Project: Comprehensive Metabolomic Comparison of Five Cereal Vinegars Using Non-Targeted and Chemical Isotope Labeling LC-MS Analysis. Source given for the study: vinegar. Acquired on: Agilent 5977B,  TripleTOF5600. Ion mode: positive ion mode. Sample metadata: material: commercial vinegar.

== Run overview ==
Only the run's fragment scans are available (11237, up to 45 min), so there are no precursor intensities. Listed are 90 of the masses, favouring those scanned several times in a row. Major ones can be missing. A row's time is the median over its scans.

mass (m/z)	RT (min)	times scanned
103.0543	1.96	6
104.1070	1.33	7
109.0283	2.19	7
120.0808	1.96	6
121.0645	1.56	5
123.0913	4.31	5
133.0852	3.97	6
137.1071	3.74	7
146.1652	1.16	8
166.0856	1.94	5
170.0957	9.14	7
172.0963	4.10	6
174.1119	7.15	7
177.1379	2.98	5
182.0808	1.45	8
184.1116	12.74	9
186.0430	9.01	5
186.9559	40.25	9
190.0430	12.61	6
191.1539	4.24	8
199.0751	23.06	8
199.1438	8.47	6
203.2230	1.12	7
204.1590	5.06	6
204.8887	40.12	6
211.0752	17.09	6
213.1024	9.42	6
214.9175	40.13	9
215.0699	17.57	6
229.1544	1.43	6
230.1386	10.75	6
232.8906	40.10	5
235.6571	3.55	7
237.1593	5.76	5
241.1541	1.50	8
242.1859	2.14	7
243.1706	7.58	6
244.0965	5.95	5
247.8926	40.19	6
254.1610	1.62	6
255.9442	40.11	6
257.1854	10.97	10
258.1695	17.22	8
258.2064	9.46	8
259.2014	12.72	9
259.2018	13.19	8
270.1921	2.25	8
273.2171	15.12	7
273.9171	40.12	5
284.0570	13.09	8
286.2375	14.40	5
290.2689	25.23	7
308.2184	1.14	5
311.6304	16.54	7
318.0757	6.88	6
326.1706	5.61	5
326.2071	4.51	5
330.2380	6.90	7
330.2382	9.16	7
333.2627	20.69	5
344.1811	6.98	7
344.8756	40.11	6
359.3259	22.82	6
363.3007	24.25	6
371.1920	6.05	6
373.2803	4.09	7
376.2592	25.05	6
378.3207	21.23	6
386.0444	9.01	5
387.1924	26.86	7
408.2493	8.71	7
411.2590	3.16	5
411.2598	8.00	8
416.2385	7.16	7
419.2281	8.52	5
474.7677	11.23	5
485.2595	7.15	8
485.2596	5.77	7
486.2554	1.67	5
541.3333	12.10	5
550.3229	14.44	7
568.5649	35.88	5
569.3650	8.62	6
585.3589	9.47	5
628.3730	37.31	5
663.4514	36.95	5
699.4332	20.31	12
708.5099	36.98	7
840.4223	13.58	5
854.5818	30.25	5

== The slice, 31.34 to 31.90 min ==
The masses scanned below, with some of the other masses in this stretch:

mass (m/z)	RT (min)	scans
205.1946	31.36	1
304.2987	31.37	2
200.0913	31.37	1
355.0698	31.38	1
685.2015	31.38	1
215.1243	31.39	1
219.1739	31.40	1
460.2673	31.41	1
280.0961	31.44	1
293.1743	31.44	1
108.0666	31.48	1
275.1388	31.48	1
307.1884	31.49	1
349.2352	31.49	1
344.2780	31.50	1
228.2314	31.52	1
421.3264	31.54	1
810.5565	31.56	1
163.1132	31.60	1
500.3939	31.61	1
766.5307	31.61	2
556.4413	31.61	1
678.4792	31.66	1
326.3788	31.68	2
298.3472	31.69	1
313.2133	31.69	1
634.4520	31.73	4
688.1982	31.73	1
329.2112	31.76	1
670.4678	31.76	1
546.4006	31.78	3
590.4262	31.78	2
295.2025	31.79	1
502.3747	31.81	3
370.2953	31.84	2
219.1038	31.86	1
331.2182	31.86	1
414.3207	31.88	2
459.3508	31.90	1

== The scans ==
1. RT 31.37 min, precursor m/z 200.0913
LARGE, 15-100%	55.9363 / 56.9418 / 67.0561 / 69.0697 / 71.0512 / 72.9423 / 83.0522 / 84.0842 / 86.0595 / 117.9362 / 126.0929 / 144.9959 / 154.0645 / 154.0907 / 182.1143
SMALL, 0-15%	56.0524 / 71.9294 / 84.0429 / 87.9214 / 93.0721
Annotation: Ion formula probably C9H14NO4+. Some main peaks are unassigned, so the spectrum may be mixed.

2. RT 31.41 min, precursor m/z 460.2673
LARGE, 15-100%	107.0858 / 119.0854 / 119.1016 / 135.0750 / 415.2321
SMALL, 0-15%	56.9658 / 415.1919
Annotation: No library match. Formula: undetermined. Fragments with one fitting formula: 119.0854 C9H11+, 107.0858 C8H11+.

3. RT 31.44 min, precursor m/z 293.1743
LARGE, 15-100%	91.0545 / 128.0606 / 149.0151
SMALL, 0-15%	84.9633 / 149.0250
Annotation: Ion formula probably C17H25O4+. The call may need more than this one scan.
Ranked candidates for C17H24O4 [M+H]+:
2-nonoxycarbonylbenzoic acid, CCCCCCCCCOC(=O)c1ccccc1C(=O)O 0.05
monoisononyl phthalate, CC(C)CCCCCCOC(=O)c1ccccc1C(=O)O 0.05
none of these 0.90
Fragment ions:
91.0545 C7H7+

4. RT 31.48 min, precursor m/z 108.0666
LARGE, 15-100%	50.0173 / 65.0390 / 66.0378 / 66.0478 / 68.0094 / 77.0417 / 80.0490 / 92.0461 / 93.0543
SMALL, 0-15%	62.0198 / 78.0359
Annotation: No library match. Formula: undetermined. Fragments with one fitting formula: 93.0543 C3H9O3+, 80.0490 C5H6N+.

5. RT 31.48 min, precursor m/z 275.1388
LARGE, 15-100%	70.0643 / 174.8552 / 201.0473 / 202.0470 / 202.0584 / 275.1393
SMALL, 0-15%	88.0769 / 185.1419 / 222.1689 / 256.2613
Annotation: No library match. Formula: undetermined. Fragments with one fitting formula: 88.0769 C4H10NO+, 70.0643 C4H8N+. Often a marker: 70.0643 (proline immonium); isomers are possible.

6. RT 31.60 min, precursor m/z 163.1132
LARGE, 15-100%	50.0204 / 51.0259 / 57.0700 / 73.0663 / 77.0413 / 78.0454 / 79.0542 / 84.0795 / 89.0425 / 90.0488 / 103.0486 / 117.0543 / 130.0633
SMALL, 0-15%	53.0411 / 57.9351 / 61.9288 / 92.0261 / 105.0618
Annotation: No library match. Formula: undetermined. Fragments with one fitting formula: 79.0542 C6H7+, 57.0700 C4H9+.

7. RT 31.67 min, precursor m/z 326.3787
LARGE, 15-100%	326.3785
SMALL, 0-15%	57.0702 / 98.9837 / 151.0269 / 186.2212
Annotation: Tentatively Didecyl-dimethylammonium, CCCCCCCCCC[N+](C)(C)CCCCCCCCCC or a related isomer (C22H48N, [M]+). Class: Organonitrogen compounds.
Ranked candidates for C22H48N [M]+:
Didecyl-dimethylammonium, CCCCCCCCCC[N+](C)(C)CCCCCCCCCC 0.32
none of these 0.68
Fragment ions:
57.0702 C4H9+
186.2212 C12H28N+
326.3785 C22H48N+ precursor

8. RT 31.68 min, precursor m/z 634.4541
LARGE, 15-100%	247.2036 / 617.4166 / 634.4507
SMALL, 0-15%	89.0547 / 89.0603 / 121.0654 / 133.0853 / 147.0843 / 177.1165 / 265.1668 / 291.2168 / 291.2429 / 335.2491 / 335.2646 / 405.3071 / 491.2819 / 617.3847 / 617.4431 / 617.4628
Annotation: The ion is C33H64NO10+. This scan alone may not settle the call.

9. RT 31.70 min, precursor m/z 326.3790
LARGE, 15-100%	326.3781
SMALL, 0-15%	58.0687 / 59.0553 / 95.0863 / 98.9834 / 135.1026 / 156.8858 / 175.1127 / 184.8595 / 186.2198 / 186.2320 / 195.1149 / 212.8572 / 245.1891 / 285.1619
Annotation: Ion formula probably C22H48N+. This scan alone may not settle the call.

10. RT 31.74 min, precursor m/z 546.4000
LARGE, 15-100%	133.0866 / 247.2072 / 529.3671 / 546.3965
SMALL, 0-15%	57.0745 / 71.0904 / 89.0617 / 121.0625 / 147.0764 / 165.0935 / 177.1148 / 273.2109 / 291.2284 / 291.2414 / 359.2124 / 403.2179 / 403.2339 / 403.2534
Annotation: Ion formula probably C29H56NO8+. This scan alone may not settle the call.

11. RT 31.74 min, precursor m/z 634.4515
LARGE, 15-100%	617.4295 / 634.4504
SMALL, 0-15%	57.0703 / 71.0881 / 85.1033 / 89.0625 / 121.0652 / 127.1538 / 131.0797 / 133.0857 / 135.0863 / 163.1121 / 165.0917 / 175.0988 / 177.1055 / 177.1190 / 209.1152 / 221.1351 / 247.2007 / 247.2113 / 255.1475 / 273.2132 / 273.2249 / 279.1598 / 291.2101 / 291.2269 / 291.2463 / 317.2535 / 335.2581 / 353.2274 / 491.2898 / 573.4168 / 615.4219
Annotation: Tentatively Nonoxynol-9, CCCCCCCCCc1ccc(OCCOCCOCCOCCOCCOCCOCCOCCOCCO)cc1 (C33H60O10, [M+NH4]+). Class: Phenol ethers.
Ranked candidates for C33H60O10 [M+NH4]+:
Nonoxynol-9, CCCCCCCCCc1ccc(OCCOCCOCCOCCOCCOCCOCCOCCOCCO)cc1 0.62
none of these 0.38
Fragment ions:
133.0857 C6H13O3+
335.2581 C21H35O3+
617.4295 C33H61O10+ (loss of NH3)
634.4504 C33H64NO10+ precursor

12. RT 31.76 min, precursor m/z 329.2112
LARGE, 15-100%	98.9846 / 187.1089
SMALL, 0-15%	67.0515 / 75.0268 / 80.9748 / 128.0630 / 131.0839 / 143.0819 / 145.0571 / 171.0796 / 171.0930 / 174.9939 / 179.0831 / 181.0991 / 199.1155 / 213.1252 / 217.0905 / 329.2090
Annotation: Ion formula probably C21H29O3+. The call may need more than this one scan. Some main peaks are unassigned, so the spectrum may be mixed.

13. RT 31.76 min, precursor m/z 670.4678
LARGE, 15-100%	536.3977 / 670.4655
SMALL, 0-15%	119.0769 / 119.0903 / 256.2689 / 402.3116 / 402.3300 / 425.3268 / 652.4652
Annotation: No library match. Ranked ion formulas (unconfirmed): C37H68NO7S+, score 0.13.

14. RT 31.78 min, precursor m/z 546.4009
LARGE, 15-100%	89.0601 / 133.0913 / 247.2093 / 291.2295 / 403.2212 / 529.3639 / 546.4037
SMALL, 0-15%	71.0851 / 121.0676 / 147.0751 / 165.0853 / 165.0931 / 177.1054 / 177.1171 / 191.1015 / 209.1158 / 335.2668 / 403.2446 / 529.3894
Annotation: Ion formula probably C29H56NO8+. This scan alone may not settle the call.

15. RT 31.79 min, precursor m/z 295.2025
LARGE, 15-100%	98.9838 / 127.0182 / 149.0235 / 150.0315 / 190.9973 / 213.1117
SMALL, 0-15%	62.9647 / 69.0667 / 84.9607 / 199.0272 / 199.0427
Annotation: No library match. Ranked ion formulas (unconfirmed): C14H32O4P+, score 0.21.

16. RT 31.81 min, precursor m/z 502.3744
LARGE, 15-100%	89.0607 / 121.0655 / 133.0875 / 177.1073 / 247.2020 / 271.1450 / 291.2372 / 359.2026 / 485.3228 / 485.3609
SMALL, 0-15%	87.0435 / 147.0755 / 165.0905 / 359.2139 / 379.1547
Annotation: Ion formula probably C27H52NO7+. Some main peaks are unassigned, so the spectrum may be mixed.

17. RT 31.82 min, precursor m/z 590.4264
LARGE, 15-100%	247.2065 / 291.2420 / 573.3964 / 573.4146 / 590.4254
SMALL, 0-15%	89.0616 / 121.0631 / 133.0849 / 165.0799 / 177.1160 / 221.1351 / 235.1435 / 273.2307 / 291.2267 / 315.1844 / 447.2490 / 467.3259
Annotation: Ion formula probably C31H60NO9+. This scan alone may not settle the call.

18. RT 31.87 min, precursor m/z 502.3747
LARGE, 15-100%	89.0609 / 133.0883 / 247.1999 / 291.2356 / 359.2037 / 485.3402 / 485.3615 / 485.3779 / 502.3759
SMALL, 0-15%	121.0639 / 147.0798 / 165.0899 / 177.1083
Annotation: Ion formula probably C27H52NO7+. This scan alone may not settle the call.

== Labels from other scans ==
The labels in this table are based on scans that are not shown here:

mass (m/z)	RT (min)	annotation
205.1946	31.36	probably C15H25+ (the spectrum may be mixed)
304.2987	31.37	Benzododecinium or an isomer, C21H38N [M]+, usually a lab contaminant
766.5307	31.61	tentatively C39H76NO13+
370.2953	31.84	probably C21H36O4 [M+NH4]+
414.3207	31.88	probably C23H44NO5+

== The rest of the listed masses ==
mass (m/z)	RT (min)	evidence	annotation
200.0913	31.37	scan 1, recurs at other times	tentatively C9H14NO4+ (the spectrum may be mixed) (perhaps background, or a peak's tail)
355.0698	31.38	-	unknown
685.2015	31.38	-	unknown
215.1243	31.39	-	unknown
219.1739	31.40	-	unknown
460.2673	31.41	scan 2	unknown
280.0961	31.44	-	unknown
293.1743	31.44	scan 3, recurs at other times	tentatively C17H25O4+ (perhaps background, or a peak's tail)
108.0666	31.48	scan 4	unknown
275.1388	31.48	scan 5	unknown
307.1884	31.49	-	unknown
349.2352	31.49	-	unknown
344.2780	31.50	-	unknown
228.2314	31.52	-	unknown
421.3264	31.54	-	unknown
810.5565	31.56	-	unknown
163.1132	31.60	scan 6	unknown
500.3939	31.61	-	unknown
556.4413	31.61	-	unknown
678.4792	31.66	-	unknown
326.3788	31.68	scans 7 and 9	tentatively Didecyl-dimethylammonium or an isomer, C22H48N [M]+, usually a lab contaminant
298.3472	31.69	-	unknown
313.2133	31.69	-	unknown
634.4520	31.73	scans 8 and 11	tentatively Nonoxynol-9, C33H60O10 [M+NH4]+, usually a lab contaminant
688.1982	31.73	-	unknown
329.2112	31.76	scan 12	tentatively C21H29O3+ (the spectrum may be mixed)
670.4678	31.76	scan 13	unknown
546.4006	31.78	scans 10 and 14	tentatively C29H56NO8+
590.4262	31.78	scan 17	tentatively C31H60NO9+
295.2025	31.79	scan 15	unknown
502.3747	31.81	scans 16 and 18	tentatively C27H52NO7+ (the spectrum may be mixed)
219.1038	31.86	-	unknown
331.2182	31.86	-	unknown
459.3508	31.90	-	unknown